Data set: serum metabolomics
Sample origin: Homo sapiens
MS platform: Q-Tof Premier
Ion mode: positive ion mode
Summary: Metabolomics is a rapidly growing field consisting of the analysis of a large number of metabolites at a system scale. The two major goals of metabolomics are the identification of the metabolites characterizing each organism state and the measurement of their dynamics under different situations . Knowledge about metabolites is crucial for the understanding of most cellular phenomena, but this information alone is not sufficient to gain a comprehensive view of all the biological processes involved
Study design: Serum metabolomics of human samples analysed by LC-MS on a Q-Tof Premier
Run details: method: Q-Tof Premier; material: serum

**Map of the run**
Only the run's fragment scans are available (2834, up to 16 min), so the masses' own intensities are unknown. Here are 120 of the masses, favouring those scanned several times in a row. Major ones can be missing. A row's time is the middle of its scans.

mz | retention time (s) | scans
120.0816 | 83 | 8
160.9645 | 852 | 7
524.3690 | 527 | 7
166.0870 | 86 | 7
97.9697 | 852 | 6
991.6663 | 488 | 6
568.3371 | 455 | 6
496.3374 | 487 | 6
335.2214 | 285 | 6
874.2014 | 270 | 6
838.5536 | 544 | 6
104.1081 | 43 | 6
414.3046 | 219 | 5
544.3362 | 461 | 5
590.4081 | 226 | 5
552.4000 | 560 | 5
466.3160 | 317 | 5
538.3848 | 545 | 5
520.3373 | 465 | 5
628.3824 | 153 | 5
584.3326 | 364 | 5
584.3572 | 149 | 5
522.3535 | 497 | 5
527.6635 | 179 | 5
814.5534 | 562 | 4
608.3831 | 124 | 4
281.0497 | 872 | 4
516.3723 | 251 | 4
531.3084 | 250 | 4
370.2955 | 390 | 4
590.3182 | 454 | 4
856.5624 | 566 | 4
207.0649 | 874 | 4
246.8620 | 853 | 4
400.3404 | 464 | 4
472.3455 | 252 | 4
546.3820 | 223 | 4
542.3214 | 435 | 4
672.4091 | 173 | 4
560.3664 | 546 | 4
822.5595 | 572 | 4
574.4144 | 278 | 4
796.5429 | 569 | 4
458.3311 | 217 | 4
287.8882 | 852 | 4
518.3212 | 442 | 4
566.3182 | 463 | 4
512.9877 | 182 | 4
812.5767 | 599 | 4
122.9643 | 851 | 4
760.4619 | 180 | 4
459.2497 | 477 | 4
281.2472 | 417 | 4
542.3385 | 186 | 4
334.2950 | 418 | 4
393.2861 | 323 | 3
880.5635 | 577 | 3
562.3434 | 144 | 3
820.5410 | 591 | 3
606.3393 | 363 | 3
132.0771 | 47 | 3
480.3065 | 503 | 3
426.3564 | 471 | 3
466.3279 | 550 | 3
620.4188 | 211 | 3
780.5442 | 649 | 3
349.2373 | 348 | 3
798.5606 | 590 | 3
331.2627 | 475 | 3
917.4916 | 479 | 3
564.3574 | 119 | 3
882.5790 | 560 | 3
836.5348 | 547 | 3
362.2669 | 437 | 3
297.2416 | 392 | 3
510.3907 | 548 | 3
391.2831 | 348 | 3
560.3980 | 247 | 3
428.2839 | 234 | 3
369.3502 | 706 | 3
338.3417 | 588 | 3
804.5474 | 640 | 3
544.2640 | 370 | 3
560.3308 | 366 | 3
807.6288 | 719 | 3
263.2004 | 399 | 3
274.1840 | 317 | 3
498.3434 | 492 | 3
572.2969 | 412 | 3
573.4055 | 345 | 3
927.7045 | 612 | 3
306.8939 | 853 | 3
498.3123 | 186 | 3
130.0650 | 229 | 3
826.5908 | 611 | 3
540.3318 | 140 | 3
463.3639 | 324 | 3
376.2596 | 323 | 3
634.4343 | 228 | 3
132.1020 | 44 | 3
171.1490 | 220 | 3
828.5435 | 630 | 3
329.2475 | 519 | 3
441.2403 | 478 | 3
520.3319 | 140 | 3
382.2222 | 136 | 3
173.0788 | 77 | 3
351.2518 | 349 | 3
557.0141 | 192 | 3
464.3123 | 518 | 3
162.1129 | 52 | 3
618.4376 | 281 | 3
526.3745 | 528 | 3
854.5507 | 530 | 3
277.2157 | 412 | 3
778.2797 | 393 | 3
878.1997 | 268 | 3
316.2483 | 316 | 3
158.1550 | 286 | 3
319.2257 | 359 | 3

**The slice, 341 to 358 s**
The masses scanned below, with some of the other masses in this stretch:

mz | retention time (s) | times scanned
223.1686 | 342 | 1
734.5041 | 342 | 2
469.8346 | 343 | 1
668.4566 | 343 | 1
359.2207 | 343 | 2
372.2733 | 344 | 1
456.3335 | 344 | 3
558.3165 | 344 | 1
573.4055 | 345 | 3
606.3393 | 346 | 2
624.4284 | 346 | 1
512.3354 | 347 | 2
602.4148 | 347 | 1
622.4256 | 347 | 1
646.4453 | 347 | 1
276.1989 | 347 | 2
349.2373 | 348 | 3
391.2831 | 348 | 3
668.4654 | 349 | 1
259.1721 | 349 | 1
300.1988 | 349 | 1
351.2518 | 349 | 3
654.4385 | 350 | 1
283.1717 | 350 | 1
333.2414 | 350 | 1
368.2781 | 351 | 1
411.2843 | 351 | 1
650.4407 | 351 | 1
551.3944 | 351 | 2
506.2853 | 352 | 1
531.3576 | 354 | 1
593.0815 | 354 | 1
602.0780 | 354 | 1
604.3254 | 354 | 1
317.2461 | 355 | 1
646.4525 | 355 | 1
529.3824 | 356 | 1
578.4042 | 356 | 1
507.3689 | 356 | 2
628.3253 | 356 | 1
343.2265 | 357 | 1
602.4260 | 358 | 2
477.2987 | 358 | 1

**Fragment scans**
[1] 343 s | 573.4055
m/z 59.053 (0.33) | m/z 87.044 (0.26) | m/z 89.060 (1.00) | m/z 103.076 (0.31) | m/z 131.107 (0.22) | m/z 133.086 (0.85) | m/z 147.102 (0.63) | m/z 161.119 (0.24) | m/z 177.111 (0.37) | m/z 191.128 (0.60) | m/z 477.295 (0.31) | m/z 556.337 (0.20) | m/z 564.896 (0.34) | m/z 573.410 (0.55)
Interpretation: Low-mass fragments fit 89.060 C4H9O2+, 87.044 C4H7O2+. Commonly read as 89.060 (polyethylene glycol unit), though other structures fit.

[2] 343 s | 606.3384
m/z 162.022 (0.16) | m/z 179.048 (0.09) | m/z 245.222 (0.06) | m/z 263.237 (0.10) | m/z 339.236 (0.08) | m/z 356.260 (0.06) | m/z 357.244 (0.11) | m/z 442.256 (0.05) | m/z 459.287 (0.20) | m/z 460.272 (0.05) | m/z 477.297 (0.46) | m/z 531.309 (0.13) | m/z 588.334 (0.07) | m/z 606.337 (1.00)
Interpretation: Mass differences fit H2O to 588.334, C2H5NO2 to 531.309, C5H7NO3 to 477.297.

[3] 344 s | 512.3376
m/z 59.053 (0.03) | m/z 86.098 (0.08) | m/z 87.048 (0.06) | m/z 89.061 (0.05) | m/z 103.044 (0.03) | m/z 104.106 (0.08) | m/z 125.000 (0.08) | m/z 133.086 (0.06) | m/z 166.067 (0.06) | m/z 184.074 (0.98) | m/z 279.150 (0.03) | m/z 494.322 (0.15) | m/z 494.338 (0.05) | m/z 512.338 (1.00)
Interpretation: Tentatively the lipid LPC 16:0;O (C24H50NO8P, [M+H]+).
Assigned peaks: 89.061: C4H9O2+; 125.000: C2H6O4P+; 133.086: C6H13O3+; 166.067: C12H8N+; 184.074: C5H15NO4P+; 512.338: C24H51NO8P+ precursor

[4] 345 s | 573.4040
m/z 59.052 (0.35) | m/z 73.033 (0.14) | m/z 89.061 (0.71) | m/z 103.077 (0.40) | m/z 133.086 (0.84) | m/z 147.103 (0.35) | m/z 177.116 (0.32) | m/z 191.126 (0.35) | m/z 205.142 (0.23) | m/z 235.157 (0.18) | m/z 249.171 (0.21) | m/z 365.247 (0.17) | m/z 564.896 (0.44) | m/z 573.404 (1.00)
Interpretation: Low-mass fragments fit 103.077 C5H11O2+, 89.061 C4H9O2+. Commonly read as 89.061 (polyethylene glycol unit), though other structures fit.

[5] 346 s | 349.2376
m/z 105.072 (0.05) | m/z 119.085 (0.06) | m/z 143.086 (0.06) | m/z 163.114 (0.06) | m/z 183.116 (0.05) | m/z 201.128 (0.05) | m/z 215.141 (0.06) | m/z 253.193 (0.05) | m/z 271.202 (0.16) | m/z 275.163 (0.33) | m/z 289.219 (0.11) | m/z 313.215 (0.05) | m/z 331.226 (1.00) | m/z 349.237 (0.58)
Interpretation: Ion C21H33O4+, likely [M+H]+ of C21H32O4; structure open.
Assigned peaks: 119.085: C9H11+; 143.086: C11H11+; 163.114: C11H15O+; 201.128: C14H17O+; 275.163: C17H23O3+ loss of C4H10O; 289.219: C19H29O2+ loss of C2H4O2; 331.226: C21H31O3+ loss of H2O; 349.237: C21H33O4+ precursor

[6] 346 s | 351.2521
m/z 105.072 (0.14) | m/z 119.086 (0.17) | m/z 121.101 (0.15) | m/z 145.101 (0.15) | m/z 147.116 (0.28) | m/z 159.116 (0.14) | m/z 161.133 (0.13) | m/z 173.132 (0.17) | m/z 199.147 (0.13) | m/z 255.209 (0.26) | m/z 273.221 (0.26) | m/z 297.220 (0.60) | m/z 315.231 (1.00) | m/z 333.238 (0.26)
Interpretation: Ion C21H35O4+, likely [M+H]+ of C21H34O4; structure open.
Assigned peaks: 105.072: C8H9+; 119.086: C9H11+; 121.101: C9H13+; 145.101: C11H13+; 161.133: C12H17+; 173.132: C13H17+; 273.221: C19H29O+ loss of C2H6O3; 297.220: C21H29O+ loss of 3 H2O; 315.231: C21H31O2+ loss of 2 H2O

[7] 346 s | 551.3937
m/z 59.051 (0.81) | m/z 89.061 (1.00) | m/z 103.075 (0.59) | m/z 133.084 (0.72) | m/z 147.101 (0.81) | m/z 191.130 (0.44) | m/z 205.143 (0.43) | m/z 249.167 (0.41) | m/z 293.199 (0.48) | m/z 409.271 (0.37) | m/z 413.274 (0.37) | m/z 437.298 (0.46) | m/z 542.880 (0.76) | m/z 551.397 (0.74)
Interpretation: Low-mass fragments fit 89.061 C4H9O2+. Commonly read as 89.061 (polyethylene glycol unit), though other structures fit.

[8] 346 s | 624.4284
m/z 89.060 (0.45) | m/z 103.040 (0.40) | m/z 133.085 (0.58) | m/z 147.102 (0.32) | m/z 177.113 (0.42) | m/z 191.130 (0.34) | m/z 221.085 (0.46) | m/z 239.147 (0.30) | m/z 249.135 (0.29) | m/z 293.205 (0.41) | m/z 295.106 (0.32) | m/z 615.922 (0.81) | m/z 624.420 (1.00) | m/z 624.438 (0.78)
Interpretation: Low-mass fragments fit 89.060 C4H9O2+. Commonly read as 89.060 (polyethylene glycol unit), though other structures fit.

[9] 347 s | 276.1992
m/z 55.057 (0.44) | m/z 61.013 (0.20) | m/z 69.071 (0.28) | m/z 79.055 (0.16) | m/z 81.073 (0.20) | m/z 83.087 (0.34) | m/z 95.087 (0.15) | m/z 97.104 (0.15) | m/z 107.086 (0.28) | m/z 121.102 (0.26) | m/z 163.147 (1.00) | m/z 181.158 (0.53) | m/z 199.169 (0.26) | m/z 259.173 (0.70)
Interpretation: Low-mass fragments fit 95.087 C7H11+, 83.087 C6H11+, 79.055 C6H7+, 69.071 C5H9+.

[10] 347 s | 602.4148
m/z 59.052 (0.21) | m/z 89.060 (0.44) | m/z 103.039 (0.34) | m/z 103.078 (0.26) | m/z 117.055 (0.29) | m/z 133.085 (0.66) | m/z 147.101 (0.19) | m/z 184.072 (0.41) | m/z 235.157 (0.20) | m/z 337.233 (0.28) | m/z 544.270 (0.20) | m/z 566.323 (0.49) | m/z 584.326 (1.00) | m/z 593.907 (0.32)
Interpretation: Low-mass fragments fit 117.055 C5H9O3+, 103.039 C4H7O3+, 89.060 C4H9O2+. Commonly read as 89.060 (polyethylene glycol unit), though other structures fit.

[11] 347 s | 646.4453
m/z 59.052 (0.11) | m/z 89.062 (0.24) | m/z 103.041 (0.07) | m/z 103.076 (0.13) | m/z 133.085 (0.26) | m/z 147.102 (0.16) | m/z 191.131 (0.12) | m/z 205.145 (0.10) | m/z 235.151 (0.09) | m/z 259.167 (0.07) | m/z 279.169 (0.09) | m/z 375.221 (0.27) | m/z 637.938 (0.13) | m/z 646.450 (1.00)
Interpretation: Unknown.

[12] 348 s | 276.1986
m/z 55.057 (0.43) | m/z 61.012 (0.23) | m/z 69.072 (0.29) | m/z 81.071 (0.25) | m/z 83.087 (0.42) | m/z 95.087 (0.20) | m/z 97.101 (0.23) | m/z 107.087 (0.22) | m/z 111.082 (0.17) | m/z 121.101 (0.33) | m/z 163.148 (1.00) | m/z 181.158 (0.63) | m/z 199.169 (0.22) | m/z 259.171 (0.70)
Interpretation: Low-mass fragments fit 111.082 C7H11O+, 107.087 C8H11+, 97.101 C7H13+, 95.087 C7H11+, 83.087 C6H11+, 81.071 C6H9+.

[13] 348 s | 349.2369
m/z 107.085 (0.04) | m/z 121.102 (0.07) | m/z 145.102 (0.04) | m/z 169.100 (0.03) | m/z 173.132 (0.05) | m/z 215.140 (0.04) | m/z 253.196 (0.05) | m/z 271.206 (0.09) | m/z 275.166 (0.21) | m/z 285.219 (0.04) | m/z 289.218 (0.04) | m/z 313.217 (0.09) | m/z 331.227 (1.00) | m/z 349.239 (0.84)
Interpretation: Ion C21H33O4+, likely [M+H]+ of C21H32O4; structure open.
Possible structures for C21H32O4 [M+H]+ (probability): Alfadolone, CC12CC(=O)C3C(CCC4CC(O)CCC43C)C1CCC2C(=O)CO: 0.38; CC(=O)C1(O)CCC2C3CCC4CC(O)CCC4(C)C3C(=O)CC21C: 0.06; not listed: 0.56
Assigned peaks: 121.102: C9H13+; 173.132: C13H17+; 253.196: C19H25+; 271.206: C19H27O+ loss of C2H6O3; 275.166: C17H23O3+ loss of C4H10O; 289.218: C19H29O2+ loss of C2H4O2; 313.217: C21H29O2+ loss of 2 H2O; 331.227: C21H31O3+ loss of H2O; 349.239: C21H33O4+ precursor

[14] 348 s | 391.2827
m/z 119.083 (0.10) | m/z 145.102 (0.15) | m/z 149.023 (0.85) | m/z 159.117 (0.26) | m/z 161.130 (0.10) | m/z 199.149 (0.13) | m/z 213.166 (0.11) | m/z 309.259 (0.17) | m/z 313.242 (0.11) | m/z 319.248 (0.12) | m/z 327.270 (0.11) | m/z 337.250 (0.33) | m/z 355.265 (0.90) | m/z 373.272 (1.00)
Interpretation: The ion is C24H39O4+.
Assigned peaks: 145.102: C11H13+; 149.023: C8H5O3+; 159.117: C12H15+; 199.149: C15H19+; 213.166: C16H21+; 309.259: C23H33+; 327.270: C23H35O+ loss of CH2O2 + H2O; 355.265: C24H35O2+ loss of 2 H2O

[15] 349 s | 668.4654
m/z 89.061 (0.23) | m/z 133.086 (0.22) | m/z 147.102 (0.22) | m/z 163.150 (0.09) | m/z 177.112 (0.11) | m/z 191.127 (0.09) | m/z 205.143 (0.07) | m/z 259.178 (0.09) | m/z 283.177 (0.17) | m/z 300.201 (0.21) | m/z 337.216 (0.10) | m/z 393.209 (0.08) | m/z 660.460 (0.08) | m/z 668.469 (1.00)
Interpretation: Low-mass fragments fit 89.061 C4H9O2+. Commonly read as 89.061 (polyethylene glycol unit), though other structures fit.

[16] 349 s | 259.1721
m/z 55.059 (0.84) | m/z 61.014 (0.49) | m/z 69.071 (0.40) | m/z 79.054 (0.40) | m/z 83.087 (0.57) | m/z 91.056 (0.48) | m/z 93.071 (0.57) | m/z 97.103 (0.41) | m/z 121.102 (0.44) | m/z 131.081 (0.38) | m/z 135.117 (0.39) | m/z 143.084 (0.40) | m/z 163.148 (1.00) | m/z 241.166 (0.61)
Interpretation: Low-mass fragments fit 135.117 C10H15+, 97.103 C7H13+, 93.071 C7H9+, 83.087 C6H11+, 69.071 C5H9+.

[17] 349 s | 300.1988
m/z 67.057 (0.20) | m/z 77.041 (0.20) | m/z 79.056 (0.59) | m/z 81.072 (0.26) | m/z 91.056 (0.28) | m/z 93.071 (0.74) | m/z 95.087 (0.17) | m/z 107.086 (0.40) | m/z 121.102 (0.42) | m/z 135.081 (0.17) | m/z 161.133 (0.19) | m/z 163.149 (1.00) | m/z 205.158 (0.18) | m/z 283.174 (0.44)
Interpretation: The ion is C16H30NO2S+.
Assigned peaks: 91.056: C7H7+; 93.071: C7H9+; 95.087: C7H11+; 107.086: C8H11+; 121.102: C9H13+; 135.081: C9H11O+; 161.133: C12H17+; 163.149: C12H19+; 205.158: C14H21O+; 283.174: C16H27O2S+ loss of NH3

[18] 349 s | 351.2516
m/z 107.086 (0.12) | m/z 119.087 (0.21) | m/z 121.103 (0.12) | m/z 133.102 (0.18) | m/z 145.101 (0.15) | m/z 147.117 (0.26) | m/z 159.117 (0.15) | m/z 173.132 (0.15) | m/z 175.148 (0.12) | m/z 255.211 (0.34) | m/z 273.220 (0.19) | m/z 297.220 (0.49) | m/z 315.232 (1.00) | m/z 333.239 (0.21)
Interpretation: Level 3: related to the [M+H-H2O]+ ion of aphidicolin, CC1(CO)C(O)CCC2(C)C1CCC1CC3CC12CCC3(O)CO, with +CH2O (+30.0106 Da). Ion formula C21H35O4+. Treat the relationship as a lead only.
Assigned peaks: 107.086: C8H11+; 119.087: C9H11+; 121.103: C9H13+; 133.102: C10H13+; 145.101: C11H13+; 147.117: C11H15+; 159.117: C12H15+; 175.148: C13H19+; 255.211: C19H27+; 273.220: C19H29O+ loss of C2H6O3; 297.220: C21H29O+ loss of 3 H2O; 315.232: C21H31O2+ loss of 2 H2O

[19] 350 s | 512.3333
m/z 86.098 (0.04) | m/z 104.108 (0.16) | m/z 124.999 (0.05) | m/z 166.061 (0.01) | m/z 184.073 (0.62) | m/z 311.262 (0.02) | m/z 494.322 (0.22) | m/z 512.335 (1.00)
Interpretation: Tentatively the lipid LPC 16:0;O (C24H50NO8P, [M+H]+). This scan alone may not settle the call.
Assigned peaks: 86.098: C5H12N+; 104.108: C5H14NO+; 124.999: C2H6O4P+; 184.073: C5H15NO4P+; 494.322: C24H49NO7P+ loss of H2O; 512.335: C24H51NO8P+ precursor

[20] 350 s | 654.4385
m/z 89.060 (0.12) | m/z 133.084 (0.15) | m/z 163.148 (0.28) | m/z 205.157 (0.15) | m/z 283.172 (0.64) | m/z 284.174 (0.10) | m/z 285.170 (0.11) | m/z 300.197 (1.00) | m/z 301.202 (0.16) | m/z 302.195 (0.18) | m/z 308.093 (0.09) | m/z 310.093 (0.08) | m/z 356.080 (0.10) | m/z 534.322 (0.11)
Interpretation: Low-mass fragments fit 89.060 C4H9O2+.

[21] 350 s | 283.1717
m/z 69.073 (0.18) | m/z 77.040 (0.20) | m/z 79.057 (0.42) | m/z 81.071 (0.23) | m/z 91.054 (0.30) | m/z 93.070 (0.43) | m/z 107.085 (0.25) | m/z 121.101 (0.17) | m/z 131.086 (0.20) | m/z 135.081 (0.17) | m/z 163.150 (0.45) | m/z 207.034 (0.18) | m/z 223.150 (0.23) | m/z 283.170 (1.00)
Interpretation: Low-mass fragments fit 163.150 C12H19+, 131.086 C10H11+, 93.070 C7H9+, 81.071 C6H9+, 77.040 C6H5+.

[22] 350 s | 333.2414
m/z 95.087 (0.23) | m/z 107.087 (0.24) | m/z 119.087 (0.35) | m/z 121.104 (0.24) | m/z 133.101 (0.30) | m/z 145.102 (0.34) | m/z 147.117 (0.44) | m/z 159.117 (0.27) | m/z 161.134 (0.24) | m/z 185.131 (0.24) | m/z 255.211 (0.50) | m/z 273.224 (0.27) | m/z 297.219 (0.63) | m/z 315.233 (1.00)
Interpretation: Comes out with scan 6, and the two masses fit one molecule, C21H34O4, as [M+H]+ there and [M+H-H2O]+ here. So this ion is probably C21H33O3+.
Possible structures for C21H32O3 [M+H]+ (probability): Alfaxalone, CC(=O)C1CCC2C3CCC4CC(O)CCC4(C)C3C(=O)CC12C: 0.24; CC(=O)C1CCC2C3CCC4CCC(O)CC4(C)C3C(=O)CC12C: 0.06; CC(=O)C1CCC2C3CCC4CCCC(O)C4(C)C3C(=O)CC12C: 0.05; CC(=O)C1CCC2C3CCC4CC(O)C(=O)CC4(C)C3CCC12C: 0.05; CC(=O)C1CCC2(C)C(CCC3C4CCC(=O)OC4(C)CCC32)C1 (in silico): 0.03; not listed: 0.57
Assigned peaks: 95.087: C7H11+; 107.087: C8H11+; 119.087: C9H11+; 133.101: C10H13+; 145.102: C11H13+; 147.117: C11H15+; 159.117: C12H15+; 161.134: C12H17+; 255.211: C19H27+ loss of C2H6O3; 273.224: C19H29O+ loss of C2H4O2; 315.233: C21H31O2+ loss of H2O

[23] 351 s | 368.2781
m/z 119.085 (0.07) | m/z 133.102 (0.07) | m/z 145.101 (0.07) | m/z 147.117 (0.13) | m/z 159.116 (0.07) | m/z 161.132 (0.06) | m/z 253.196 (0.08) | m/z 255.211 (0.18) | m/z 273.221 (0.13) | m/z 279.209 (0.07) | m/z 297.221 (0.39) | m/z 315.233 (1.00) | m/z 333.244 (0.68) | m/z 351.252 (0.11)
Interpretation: Comes out with scan 6, and the two masses fit one molecule, C21H34O4, as [M+H]+ there and [M+NH4]+ here. So this ion is probably C21H38NO4+.
Possible structures for C21H34O4 [M+NH4]+ (probability): CC(=O)C1CCC2(O)C3CCC4CC(O)CCC4(C)C3(O)CCC12C: 0.12; 3alpha,20alpha,21-Trihydroxy-5beta-pregnane-11-one, CC12CC(=O)C3C(CCC4CC(O)CCC43C)C1CCC2C(O)CO: 0.11; Pregnanetriolone, CC(O)C1(O)CCC2C3CCC4CC(O)CCC4(C)C3C(=O)CC21C: 0.07; CC(=O)C1CCC2C3CCC4CC(O)CCC4(C)C3C(O)C(O)C12C: 0.03; not listed: 0.67
Assigned peaks: 119.085: C9H11+; 133.102: C10H13+; 145.101: C11H13+; 147.117: C11H15+; 161.132: C12H17+; 253.196: C19H25+; 255.211: C19H27+; 273.221: C19H29O+; 297.221: C21H29O+; 315.233: C21H31O2+ loss of 2 H2O + NH3; 333.244: C21H33O3+ loss of H2O + NH3; 351.252: C21H35O4+ loss of NH3

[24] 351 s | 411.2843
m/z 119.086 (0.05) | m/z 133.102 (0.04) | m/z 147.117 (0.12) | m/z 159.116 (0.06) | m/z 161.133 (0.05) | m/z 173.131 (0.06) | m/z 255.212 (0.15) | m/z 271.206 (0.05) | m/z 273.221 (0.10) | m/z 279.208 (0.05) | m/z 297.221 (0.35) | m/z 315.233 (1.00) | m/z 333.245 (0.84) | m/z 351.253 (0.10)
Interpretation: Ranked ion formulas (unconfirmed): C22H39N2O5+, score 0.42. Low-mass fragments fit 119.086 C9H11+.

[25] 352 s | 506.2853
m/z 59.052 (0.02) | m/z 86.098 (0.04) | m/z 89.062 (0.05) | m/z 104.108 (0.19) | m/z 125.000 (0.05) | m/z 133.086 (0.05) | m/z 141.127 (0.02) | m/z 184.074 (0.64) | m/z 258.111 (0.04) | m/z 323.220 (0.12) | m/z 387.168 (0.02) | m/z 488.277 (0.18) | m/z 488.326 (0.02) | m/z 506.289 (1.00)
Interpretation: Tentatively the lipid PC 16:1;O (C24H46NO9P, [M+H-H2O]+).
Assigned peaks: 86.098: C5H12N+; 104.108: C5H14NO+; 125.000: C2H6O4P+; 133.086: C6H13O3+; 184.074: C5H15NO4P+; 258.111: C8H21NO6P+; 488.277: C24H43NO7P+ loss of H2O; 506.289: C24H45NO8P+ precursor

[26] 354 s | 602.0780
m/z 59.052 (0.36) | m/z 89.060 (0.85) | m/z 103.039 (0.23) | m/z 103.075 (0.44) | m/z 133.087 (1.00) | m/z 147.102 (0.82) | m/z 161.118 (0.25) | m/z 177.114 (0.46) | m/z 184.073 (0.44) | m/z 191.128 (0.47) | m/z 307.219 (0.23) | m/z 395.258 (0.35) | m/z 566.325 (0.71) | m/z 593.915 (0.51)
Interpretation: Low-mass fragments fit 103.039 C4H7O3+, 89.060 C4H9O2+. Commonly read as 89.060 (polyethylene glycol unit), though other structures fit.

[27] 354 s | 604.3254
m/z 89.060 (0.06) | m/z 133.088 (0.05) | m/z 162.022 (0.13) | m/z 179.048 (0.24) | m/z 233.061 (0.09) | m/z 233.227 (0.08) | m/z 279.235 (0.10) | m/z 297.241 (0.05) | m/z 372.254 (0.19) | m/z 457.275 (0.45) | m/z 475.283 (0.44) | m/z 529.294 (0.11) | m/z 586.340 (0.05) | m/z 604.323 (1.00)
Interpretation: Ranked ion formulas (unconfirmed): C31H51NNaO7S+, score 0.11. Low-mass fragments fit 89.060 C4H9O2+.

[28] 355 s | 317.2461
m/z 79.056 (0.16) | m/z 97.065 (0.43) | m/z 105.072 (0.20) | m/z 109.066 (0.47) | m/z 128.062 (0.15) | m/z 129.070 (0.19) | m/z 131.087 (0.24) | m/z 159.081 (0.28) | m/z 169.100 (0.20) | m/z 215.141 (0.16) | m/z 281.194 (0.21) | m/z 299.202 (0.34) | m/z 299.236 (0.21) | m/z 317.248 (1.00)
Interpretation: Ion C21H33O2+, likely [M+H]+ of C21H32O2; structure open.
Possible structures for C21H32O2 [M+H]+ (probability): 4-pregnen-20alpha-ol-3-one, CC(O)C1CCC2C3CC=C4CC(=O)CCC4(C)C3CCC12C (in silico): 0.10; Calusterone, CC1CC2=CC(=O)CCC2(C)C2CCC3(C)C(CCC3(C)O)C12: 0.09; CCCC12CCC3C(CCC4=CC(=O)CCC43C)C1CCC2O: 0.06; Ethyltestosterone, CCC1(O)CCC2C3CCC4=CC(=O)CCC4(C)C3CCC21C: 0.05; CCC1CC(O)C2(C)CCC3C(CCC4=CC(=O)CCC43C)C12: 0.04; not listed: 0.66
Assigned peaks: 79.056: C6H7+; 97.065: C6H9O+; 109.066: C7H9O+; 129.070: C10H9+; 131.087: C10H11+; 159.081: C11H11O+; 299.236: C21H31O+ loss of H2O; 317.248: C21H33O2+ precursor

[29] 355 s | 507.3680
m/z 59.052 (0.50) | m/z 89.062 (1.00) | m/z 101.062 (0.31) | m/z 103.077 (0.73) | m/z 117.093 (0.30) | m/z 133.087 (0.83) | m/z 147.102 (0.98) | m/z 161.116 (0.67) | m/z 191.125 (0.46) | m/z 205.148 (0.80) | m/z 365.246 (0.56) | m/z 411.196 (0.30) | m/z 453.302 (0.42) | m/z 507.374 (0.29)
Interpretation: Best ion formula, uncertain: C30H51O6+. Much of the strong signal is not assigned to this ion.

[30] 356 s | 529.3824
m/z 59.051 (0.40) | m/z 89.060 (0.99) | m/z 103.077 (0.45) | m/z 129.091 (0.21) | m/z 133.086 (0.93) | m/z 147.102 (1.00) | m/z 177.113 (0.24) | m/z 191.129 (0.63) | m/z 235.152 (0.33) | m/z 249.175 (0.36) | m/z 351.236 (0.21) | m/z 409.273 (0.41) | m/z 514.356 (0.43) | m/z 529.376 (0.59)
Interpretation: Low-mass fragments fit 89.060 C4H9O2+. Commonly read as 89.060 (polyethylene glycol unit), though other structures fit.

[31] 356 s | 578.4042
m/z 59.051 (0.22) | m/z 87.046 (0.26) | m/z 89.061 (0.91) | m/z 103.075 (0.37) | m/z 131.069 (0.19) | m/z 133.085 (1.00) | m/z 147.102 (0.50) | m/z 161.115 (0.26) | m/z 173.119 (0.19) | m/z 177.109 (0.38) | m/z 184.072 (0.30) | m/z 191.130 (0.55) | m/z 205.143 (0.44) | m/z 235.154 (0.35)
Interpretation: Low-mass fragments fit 89.061 C4H9O2+, 87.046 C4H7O2+. Commonly read as 89.061 (polyethylene glycol unit), though other structures fit.

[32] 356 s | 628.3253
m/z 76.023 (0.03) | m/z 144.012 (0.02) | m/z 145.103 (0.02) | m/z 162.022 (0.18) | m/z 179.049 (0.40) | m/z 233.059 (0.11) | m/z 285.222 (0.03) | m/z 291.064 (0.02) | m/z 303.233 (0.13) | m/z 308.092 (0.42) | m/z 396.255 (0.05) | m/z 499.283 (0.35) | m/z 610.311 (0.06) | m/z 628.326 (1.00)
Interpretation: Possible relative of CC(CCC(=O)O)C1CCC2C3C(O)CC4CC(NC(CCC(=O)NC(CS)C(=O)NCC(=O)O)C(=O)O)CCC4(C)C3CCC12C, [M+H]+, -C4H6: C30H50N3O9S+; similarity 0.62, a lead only. Ranked ion formulas (unconfirmed): C30H50N3O9S+, score 0.12. Low-mass fragments fit 145.103 C11H13+.

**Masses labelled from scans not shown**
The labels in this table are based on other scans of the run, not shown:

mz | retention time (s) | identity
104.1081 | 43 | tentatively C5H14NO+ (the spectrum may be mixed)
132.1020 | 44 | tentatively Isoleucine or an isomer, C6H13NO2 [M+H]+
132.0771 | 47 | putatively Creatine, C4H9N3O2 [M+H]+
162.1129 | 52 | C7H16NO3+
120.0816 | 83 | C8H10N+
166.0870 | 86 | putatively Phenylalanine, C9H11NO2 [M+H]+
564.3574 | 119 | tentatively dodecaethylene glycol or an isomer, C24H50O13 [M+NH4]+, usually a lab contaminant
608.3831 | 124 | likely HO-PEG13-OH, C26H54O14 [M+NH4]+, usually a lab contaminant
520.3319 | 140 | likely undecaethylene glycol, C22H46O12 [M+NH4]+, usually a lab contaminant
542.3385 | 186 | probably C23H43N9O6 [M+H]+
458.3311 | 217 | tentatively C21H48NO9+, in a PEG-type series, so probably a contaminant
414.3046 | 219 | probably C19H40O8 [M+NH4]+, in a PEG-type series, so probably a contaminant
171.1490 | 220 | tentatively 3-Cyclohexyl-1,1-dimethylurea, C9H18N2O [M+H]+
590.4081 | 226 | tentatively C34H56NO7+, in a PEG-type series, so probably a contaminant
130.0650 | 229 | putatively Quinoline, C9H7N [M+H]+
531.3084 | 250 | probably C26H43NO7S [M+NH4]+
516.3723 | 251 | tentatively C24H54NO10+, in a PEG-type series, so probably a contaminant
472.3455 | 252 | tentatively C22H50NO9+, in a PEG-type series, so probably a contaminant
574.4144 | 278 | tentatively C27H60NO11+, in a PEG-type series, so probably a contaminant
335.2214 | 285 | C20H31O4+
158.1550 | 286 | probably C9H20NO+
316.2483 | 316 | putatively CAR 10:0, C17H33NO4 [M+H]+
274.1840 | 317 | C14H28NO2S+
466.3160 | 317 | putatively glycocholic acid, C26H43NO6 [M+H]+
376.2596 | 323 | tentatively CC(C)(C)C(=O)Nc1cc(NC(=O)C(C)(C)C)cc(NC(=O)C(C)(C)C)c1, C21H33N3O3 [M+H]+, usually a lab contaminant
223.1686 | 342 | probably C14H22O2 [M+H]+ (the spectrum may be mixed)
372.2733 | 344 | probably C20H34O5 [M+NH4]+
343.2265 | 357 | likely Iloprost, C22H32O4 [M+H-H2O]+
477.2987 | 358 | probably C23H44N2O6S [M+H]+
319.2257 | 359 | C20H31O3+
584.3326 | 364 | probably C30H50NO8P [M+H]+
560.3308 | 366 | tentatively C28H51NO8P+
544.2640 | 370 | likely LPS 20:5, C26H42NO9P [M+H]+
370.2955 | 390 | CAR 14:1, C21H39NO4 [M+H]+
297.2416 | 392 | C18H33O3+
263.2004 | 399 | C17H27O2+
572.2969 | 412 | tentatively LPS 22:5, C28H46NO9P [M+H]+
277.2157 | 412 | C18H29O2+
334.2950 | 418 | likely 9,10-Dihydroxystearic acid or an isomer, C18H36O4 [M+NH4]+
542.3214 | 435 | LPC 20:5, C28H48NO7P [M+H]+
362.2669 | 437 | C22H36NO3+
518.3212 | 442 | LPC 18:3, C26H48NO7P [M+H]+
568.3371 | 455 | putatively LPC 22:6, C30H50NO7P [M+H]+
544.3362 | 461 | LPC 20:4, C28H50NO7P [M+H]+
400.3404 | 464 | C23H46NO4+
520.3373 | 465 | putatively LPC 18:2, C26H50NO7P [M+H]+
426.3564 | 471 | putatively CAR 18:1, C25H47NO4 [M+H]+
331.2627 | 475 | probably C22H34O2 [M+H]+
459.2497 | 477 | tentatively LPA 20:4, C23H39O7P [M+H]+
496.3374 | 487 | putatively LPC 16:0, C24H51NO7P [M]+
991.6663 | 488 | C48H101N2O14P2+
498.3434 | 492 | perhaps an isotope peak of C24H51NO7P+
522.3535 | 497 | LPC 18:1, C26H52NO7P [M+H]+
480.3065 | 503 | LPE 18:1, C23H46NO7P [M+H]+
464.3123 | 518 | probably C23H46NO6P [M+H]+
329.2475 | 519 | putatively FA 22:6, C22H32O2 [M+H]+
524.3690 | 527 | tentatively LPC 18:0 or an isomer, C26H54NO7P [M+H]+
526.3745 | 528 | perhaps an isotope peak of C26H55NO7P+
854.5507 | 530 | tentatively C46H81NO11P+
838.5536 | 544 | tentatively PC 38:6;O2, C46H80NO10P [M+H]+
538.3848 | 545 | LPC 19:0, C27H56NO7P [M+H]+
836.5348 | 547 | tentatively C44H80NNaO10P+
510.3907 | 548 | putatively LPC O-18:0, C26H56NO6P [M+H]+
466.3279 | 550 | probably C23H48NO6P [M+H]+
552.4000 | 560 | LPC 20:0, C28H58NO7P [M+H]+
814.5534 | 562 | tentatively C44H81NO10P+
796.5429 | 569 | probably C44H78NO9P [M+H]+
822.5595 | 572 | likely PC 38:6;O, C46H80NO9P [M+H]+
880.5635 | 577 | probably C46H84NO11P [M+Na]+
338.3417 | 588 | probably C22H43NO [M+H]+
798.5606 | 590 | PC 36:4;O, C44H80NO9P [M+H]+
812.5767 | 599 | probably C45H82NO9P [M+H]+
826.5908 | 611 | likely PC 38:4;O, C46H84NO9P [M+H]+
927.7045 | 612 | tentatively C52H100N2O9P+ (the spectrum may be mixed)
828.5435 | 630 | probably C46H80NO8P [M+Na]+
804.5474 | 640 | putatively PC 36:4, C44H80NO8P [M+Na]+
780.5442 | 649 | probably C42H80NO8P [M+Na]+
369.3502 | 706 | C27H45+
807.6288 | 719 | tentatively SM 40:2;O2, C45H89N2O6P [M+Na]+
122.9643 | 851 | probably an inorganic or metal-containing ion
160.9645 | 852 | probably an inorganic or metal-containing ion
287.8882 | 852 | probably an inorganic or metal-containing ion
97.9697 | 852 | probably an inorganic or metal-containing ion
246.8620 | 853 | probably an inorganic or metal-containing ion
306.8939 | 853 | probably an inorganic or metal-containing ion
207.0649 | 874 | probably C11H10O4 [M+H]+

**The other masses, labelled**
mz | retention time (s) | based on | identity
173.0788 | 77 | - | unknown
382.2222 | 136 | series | likely an ethoxylated polymer, one of a series 44.026 Da apart in neutral mass
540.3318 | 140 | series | likely an ethoxylated polymer, one of a series 44.026 Da apart in neutral mass
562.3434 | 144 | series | likely an ethoxylated polymer, one of a series 44.026 Da apart in neutral mass
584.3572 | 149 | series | likely an ethoxylated polymer, one of a series 44.026 Da apart in neutral mass
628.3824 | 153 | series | likely an ethoxylated polymer, one of a series 44.026 Da apart in neutral mass
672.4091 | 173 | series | likely an ethoxylated polymer, one of a series 44.026 Da apart in neutral mass
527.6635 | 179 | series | likely an ethoxylated polymer, one of a series 44.026 Da apart in neutral mass
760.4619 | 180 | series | likely an ethoxylated polymer, one of a series 44.026 Da apart in neutral mass
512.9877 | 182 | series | likely an ethoxylated polymer, one of a series 44.026 Da apart in neutral mass
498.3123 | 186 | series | likely an ethoxylated polymer, one of a series 44.026 Da apart in neutral mass
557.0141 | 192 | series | likely an ethoxylated polymer, one of a series 44.026 Da apart in neutral mass
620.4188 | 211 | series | likely an ethoxylated polymer, one of a series 44.026 Da apart in neutral mass
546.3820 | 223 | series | likely an ethoxylated polymer, one of a series 44.026 Da apart in neutral mass
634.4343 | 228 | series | likely an ethoxylated polymer, one of a series 44.026 Da apart in neutral mass
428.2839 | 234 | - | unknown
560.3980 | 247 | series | likely an ethoxylated polymer, one of a series 44.026 Da apart in neutral mass
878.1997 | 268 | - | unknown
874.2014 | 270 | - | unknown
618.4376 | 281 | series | likely an ethoxylated polymer, one of a series 44.026 Da apart in neutral mass
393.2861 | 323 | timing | probably [M+NH4]+ of the molecule that gives 376.2596 (C21H33N3O3), usually a lab contaminant
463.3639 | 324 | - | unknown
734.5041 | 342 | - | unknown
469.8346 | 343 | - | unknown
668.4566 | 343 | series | likely an ethoxylated polymer, one of a series 44.026 Da apart in neutral mass
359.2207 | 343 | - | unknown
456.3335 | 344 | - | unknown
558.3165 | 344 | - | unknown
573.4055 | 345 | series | likely an ethoxylated polymer, one of a series 44.026 Da apart in neutral mass
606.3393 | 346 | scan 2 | unknown
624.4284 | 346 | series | likely an ethoxylated polymer, one of a series 44.026 Da apart in neutral mass
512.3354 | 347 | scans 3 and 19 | tentatively LPC 16:0;O, C24H50NO8P [M+H]+
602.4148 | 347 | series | likely an ethoxylated polymer, one of a series 44.026 Da apart in neutral mass
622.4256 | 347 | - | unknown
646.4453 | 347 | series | likely an ethoxylated polymer, one of a series 44.026 Da apart in neutral mass
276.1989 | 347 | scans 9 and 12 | unknown
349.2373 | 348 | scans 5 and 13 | probably C21H32O4 [M+H]+
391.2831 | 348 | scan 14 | C24H39O4+
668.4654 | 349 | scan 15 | unknown
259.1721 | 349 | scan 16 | unknown
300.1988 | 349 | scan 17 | C16H30NO2S+
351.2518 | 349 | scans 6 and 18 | probably C21H34O4 [M+H]+
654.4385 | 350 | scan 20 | unknown
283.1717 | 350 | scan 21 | unknown
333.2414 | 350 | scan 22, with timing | probably [M+H-H2O]+ of the molecule that gives 351.2518 (C21H34O4)
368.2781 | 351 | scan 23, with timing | probably [M+NH4]+ of the molecule that gives 351.2518 (C21H34O4)
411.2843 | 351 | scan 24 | unknown
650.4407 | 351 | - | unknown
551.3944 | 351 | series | likely an ethoxylated polymer, one of a series 44.026 Da apart in neutral mass
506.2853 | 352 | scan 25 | tentatively PC 16:1;O, C24H46NO9P [M+H-H2O]+
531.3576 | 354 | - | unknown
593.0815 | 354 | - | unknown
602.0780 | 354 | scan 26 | unknown
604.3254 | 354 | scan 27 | unknown
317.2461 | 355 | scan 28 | probably C21H32O2 [M+H]+
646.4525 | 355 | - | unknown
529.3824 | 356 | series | likely an ethoxylated polymer, one of a series 44.026 Da apart in neutral mass
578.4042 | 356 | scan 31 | unknown
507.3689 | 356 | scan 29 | tentatively C30H51O6+ (the spectrum may be mixed), in a PEG-type series, so probably a contaminant
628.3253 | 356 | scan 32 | unknown
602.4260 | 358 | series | likely an ethoxylated polymer, one of a series 44.026 Da apart in neutral mass
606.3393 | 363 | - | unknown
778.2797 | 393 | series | likely an ethoxylated polymer, one of a series 44.026 Da apart in neutral mass
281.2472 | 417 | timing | probably [M+H-2H2O]+ of the molecule that gives 334.2950 (likely 9,10-Dihydroxystearic acid or an isomer)
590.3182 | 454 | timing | probably [M+Na]+ of the molecule that gives 568.3371 (putatively LPC 22:6)
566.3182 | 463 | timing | probably [M+Na]+ of the molecule that gives 544.3362 (LPC 20:4)
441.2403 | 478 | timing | probably [M+H-H2O]+ of the molecule that gives 459.2497 (tentatively LPA 20:4)
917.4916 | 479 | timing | probably [2M+H]+ of the molecule that gives 459.2497 (tentatively LPA 20:4)
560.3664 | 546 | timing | probably [M+Na]+ of the molecule that gives 538.3848 (LPC 19:0)
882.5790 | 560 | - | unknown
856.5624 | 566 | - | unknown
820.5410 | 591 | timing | probably [M+Na]+ of the molecule that gives 798.5606 (PC 36:4;O)
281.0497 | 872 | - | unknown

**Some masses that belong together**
- At 323 s, 2 masses probably come from one molecule, tentatively CC(C)(C)C(=O)Nc1cc(NC(=O)C(C)(C)C)cc(NC(=O)C(C)(C)C)c1 (C21H33N3O3), usually a lab contaminant: 376.2596 [M+H]+ and 393.2861 [M+NH4]+.
- At 349 s, 3 masses probably come from one molecule, C21H34O4: 351.2518 [M+H]+, 368.2781 [M+NH4]+ and 333.2414 [M+H-H2O]+.
- At 418 s, 2 masses probably come from one molecule, likely 9,10-Dihydroxystearic acid or an isomer (C18H36O4): 334.2950 [M+NH4]+ and 281.2472 [M+H-2H2O]+.
- At 455 s, 2 masses probably come from one molecule, putatively LPC 22:6 (C30H50NO7P): 568.3371 [M+H]+ and 590.3182 [M+Na]+.
- At 461 s, 2 masses probably come from one molecule, LPC 20:4 (C28H50NO7P): 544.3362 [M+H]+ and 566.3182 [M+Na]+.
- At 477 s, 3 masses probably come from one molecule, tentatively LPA 20:4 (C23H39O7P): 459.2497 [M+H]+, 441.2403 [M+H-H2O]+ and 917.4916 [2M+H]+.
- At 545 s, 2 masses probably come from one molecule, LPC 19:0 (C27H56NO7P): 538.3848 [M+H]+ and 560.3664 [M+Na]+.
- At 590 s, 2 masses probably come from one molecule, PC 36:4;O (C44H80NO9P): 798.5606 [M+H]+ and 820.5410 [M+Na]+.